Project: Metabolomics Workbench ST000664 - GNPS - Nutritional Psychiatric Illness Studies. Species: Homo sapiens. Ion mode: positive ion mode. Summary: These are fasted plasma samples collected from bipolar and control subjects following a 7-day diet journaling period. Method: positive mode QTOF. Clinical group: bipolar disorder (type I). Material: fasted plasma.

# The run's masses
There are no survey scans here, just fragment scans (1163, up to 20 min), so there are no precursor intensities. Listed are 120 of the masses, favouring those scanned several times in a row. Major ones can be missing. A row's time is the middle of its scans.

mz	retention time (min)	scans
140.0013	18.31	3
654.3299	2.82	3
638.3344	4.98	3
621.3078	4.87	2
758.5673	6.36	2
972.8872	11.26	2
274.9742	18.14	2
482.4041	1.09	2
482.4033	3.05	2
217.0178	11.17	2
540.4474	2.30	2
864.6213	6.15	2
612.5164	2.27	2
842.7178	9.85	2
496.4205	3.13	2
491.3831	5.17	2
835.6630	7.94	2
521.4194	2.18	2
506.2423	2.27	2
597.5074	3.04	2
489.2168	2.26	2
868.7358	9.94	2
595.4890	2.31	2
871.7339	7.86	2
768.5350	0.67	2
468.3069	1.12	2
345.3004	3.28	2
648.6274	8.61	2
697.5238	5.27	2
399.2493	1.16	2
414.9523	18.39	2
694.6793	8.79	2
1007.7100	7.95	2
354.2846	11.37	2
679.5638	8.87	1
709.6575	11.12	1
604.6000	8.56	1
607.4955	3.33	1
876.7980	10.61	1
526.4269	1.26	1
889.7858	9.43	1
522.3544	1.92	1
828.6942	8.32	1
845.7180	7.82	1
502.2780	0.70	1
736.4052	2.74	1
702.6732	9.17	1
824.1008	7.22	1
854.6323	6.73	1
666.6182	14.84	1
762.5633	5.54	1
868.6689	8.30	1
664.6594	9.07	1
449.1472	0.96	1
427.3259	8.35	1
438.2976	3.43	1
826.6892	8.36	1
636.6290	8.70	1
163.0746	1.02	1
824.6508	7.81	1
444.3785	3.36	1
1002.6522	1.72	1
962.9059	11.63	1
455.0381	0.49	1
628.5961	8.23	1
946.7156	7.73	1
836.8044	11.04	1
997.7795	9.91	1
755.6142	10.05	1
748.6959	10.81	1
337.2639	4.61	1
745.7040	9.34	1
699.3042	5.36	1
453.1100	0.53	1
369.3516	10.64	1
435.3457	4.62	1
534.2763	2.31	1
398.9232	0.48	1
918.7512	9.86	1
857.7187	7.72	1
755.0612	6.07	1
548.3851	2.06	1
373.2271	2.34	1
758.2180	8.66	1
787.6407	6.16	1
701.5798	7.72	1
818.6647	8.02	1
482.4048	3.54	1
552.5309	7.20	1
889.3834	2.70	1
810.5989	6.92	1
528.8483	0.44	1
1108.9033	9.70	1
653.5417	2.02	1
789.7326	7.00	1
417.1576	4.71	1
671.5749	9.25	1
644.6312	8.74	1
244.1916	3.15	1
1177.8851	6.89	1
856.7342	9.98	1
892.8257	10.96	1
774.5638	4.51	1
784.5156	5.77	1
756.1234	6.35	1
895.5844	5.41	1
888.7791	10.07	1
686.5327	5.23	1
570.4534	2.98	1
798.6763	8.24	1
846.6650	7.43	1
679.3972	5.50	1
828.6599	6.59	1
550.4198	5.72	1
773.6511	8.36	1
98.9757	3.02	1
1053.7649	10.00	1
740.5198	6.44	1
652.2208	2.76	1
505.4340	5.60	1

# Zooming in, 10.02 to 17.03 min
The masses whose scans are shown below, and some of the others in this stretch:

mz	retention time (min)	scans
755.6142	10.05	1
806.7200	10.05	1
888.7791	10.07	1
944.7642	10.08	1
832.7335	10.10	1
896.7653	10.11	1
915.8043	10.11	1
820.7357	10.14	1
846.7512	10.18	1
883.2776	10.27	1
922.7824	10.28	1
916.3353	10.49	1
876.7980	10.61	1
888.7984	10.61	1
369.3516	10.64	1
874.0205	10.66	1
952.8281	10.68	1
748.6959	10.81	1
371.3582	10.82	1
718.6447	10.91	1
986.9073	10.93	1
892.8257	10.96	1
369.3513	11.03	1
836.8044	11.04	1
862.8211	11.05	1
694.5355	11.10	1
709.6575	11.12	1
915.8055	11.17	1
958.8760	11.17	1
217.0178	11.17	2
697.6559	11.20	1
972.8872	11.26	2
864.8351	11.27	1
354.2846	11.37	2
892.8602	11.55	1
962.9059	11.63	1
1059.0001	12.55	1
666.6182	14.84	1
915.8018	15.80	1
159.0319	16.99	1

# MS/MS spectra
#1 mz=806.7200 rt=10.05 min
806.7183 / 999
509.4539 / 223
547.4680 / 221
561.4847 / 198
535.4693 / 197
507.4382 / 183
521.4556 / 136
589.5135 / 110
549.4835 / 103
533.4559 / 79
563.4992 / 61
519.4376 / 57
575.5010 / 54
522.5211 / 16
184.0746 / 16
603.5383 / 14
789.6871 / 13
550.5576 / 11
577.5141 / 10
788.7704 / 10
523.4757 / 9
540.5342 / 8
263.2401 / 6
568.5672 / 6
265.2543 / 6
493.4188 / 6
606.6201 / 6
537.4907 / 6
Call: Lipid: TG 47:2 (C50H92O6, [M+NH4]+). Only the total of carbons and double bonds is known.
Peak assignments:
- 806.7183 = C50H96NO6+ (precursor)
- 603.5383 = C39H71O4+
- 575.5010 = C37H67O4+
- 550.5576 = C36H72NO2+
- 533.4559 = C34H61O4+
- 523.4757 = C33H63O4+
- 521.4556 = C33H61O4+
- 509.4539 = C32H61O4+

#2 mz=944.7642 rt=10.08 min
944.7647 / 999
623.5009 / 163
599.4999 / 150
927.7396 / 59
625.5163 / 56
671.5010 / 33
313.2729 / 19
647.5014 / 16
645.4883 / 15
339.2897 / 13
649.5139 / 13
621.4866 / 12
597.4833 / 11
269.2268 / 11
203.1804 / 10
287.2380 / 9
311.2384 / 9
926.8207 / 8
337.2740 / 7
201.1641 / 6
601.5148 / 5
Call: [M+NH4]+ of TG 58:10, C61H98O6 (rule-based lipid annotation).
Peak assignments:
- 944.7647 = C61H102NO6+ (precursor)
- 927.7396 = C61H99O6+ loss of NH3
- 671.5010 = C45H67O4+
- 647.5014 = C43H67O4+
- 645.4883 = C43H65O4+
- 625.5163 = C41H69O4+
- 623.5009 = C41H67O4+
- 621.4866 = C41H65O4+
- 339.2897 = C21H39O3+
- 337.2740 = C21H37O3+
- 313.2729 = C19H37O3+
- 311.2384 = C22H31O+
- 287.2380 = C20H31O+
- 269.2268 = C20H29+
- 203.1804 = C15H23+

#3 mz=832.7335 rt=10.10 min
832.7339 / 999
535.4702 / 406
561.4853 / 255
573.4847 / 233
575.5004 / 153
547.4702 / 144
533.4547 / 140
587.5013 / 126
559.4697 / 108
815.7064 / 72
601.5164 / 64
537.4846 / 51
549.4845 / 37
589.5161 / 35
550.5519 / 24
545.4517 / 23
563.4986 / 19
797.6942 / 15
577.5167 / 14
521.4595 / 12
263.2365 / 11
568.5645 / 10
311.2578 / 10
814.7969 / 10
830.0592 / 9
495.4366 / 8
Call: triacylglycerol; TG 49:3; C52H94O6; [M+NH4]+. Only the total of carbons and double bonds is known.
Peak assignments:
- 832.7339 = C52H98NO6+ (precursor)
- 601.5164 = C39H69O4+
- 589.5161 = C38H69O4+
- 587.5013 = C38H67O4+
- 561.4853 = C36H65O4+
- 559.4697 = C36H63O4+
- 547.4702 = C35H63O4+
- 535.4702 = C34H63O4+
- 533.4547 = C34H61O4+

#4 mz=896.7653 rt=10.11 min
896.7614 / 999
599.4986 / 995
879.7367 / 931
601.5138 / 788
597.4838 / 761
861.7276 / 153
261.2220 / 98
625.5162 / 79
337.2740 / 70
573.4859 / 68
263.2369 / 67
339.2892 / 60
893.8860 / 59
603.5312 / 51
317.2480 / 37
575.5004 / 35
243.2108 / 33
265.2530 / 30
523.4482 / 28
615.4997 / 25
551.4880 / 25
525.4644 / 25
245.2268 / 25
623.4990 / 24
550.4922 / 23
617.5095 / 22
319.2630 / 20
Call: Precursor ion composition C57H102NO6+; no structure assigned.
Peak assignments:
- 625.5162 = C41H69O4+
- 573.4859 = C37H65O4+
- 339.2892 = C21H39O3+
- 337.2740 = C21H37O3+
- 263.2369 = C18H31O+
- 261.2220 = C18H29O+

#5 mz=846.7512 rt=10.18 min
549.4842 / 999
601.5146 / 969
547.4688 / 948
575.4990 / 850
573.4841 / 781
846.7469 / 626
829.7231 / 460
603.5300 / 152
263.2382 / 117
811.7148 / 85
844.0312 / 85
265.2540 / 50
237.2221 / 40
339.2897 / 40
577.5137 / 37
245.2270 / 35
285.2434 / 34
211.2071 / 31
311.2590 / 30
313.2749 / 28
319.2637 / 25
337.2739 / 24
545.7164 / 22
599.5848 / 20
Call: Level 4: C53H100NO6+.
Peak assignments:
- 846.7469 = C53H100NO6+ (precursor)
- 811.7148 = C53H95O5+ loss of H2O + NH3
- 265.2540 = C18H33O+
- 263.2382 = C18H31O+
- 237.2221 = C16H29O+

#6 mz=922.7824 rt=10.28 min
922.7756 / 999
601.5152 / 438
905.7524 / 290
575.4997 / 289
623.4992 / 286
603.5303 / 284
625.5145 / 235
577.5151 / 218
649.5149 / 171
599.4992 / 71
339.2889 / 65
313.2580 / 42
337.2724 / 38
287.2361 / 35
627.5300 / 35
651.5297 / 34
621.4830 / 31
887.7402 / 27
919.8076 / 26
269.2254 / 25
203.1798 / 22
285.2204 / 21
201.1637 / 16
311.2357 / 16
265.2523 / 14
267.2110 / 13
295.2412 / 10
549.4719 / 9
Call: Formula only (level 4): ion C59H104NO6+; adduct uncertain.
Peak assignments:
- 339.2889 = C21H39O3+
- 337.2724 = C21H37O3+
- 287.2361 = C20H31O+
- 285.2204 = C20H29O+
- 269.2254 = C20H29+
- 203.1798 = C15H23+

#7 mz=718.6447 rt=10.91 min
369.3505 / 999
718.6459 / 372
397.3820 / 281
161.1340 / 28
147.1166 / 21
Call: CE 22:4, C49H80O2, [M+NH4]+; cholesteryl ester by its class-specific fragments.
Peak assignments:
- 718.6459 = C49H84NO2+ (precursor)
- 397.3820 = C29H49+
- 369.3505 = C27H45+

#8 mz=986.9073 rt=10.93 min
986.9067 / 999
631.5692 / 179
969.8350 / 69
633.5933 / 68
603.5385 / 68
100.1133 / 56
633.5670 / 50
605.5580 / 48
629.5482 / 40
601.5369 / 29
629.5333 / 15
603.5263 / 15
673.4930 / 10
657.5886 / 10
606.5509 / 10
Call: Ion formula C63H120NO6+; adduct and structure open. Confidence 1.00. Class: Glycerolipids.
Peak assignments:
- 986.9067 = C63H120NO6+ (precursor)
- 633.5670 = C40H75NO4+•
- 631.5692 = C41H75O4+
- 629.5482 = C41H73O4+
- 606.5509 = C38H72NO4+
- 603.5385 = C39H71O4+

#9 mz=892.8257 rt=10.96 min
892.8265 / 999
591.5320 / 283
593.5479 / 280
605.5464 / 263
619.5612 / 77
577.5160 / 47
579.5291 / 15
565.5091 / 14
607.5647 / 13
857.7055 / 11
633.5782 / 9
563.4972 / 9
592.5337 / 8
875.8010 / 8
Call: [M+NH4]+ of TG 53:1, C56H106O6 (rule-based lipid annotation). Sum composition; the individual chains are not resolved.
Peak assignments:
- 892.8265 = C56H110NO6+ (precursor)
- 607.5647 = C39H75O4+
- 593.5479 = C38H73O4+
- 591.5320 = C38H71O4+

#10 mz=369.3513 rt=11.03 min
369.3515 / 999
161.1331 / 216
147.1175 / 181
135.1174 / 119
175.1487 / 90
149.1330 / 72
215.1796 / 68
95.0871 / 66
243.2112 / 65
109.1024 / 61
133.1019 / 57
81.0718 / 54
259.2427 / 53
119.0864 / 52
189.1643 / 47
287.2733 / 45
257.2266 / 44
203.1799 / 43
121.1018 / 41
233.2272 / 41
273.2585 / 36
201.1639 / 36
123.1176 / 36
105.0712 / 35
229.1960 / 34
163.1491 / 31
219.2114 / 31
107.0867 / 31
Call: Ion formula C27H45+; adduct and structure open. Confidence 1.00. Class: Steroids and steroid derivatives.
Peak assignments:
- 369.3515 = C27H45+ (precursor)
- 287.2733 = C21H35+ loss of C6H10
- 273.2585 = C20H33+ loss of C7H12
- 259.2427 = C19H31+ loss of C8H14
- 257.2266 = C19H29+ loss of C8H16
- 243.2112 = C18H27+ loss of C9H18
- 233.2272 = C17H29+ loss of C10H16
- 229.1960 = C17H25+ loss of C10H20
- 219.2114 = C16H27+ loss of C11H18
- 215.1796 = C16H23+ loss of C11H22
- 203.1799 = C15H23+ loss of C12H22
- 201.1639 = C15H21+ loss of C12H24
- 189.1643 = C14H21+ loss of C13H24
- 175.1487 = C13H19+ loss of C14H26
- 163.1491 = C12H19+
- 161.1331 = C12H17+
- 149.1330 = C11H17+
- 147.1175 = C11H15+
- 135.1174 = C10H15+
- 133.1019 = C10H13+
- 123.1176 = C9H15+
- 121.1018 = C9H13+
- 119.0864 = C9H11+
- 109.1024 = C8H13+
- 107.0867 = C8H11+
- 105.0712 = C8H9+

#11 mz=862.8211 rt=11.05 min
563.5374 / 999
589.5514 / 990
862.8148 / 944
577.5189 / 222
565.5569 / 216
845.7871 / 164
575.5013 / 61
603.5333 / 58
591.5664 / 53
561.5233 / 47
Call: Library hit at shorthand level: TG O-52:2 | C55H104O5 | [M+NH4]+.
Peak assignments:
- 862.8148 = C55H108NO5+ (precursor)
- 565.5569 = C37H73O3+
- 563.5374 = C37H71O3+
- 561.5233 = C37H69O3+

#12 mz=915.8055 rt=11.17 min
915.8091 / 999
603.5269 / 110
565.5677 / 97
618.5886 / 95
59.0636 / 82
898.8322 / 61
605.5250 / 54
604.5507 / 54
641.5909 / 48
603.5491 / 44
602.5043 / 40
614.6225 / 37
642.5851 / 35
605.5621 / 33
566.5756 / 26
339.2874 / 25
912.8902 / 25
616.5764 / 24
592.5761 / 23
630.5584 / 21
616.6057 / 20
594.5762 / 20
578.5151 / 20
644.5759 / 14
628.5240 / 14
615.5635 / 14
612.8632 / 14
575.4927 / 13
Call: Tentative composition C57H107N2O6+. This ion alone may not settle the call. Confidence 0.79.
Peak assignments:
- 915.8091 = C57H107N2O6+ (precursor)
- 642.5851 = C42H76NO3+
- 641.5909 = C43H77O3+
- 616.6057 = C41H78NO2+
- 615.5635 = C40H73NO3+•
- 614.6225 = C42H80NO+
- 605.5621 = C38H73N2O3+
- 605.5250 = C37H69N2O4+
- 604.5507 = C35H74NO6+
- 603.5491 = C38H71N2O3+
- 603.5269 = C38H69NO4+•
- 602.5043 = C37H66N2O4+•
- 594.5762 = C42H74O+•
- 578.5151 = C36H68NO4+
- 575.4927 = C36H65NO4+•
- 565.5677 = C36H73N2O2+

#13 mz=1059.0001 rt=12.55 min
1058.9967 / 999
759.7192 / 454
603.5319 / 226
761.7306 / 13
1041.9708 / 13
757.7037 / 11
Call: No confident formula. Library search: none. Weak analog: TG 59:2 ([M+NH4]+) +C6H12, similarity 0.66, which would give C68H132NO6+.

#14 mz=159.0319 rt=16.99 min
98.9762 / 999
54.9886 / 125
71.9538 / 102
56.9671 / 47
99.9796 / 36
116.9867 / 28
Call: Likely inorganic or metal-containing ion. Confidence 0.80.

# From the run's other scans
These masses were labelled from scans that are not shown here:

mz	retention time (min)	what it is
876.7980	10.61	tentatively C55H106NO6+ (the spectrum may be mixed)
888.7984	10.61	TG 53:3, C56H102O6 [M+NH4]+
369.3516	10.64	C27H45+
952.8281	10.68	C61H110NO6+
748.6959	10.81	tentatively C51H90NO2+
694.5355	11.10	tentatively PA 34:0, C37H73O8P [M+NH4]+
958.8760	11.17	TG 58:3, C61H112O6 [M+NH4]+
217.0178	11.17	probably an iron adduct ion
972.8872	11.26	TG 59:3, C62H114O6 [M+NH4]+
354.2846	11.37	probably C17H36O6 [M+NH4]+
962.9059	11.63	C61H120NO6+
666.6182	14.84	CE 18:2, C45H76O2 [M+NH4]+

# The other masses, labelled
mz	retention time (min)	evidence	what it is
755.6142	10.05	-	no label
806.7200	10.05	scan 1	TG 47:2, C50H92O6 [M+NH4]+
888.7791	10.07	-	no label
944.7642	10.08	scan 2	TG 58:10, C61H98O6 [M+NH4]+
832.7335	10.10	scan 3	TG 49:3, C52H94O6 [M+NH4]+
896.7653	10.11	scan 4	C57H102NO6+
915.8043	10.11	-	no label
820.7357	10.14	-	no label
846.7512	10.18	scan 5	C53H100NO6+
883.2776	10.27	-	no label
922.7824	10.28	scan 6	C59H104NO6+
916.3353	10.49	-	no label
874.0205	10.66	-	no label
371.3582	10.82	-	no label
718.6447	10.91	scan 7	CE 22:4, C49H80O2 [M+NH4]+
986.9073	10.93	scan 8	C63H120NO6+
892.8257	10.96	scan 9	TG 53:1, C56H106O6 [M+NH4]+
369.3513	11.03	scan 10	C27H45+
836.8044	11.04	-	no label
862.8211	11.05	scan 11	putatively TG O-52:2, C55H104O5 [M+NH4]+
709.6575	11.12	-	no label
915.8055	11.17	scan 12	tentatively C57H107N2O6+
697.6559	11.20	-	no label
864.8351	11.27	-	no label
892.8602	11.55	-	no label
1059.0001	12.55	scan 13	no label
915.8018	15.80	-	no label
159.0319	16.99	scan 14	probably an inorganic or metal-containing ion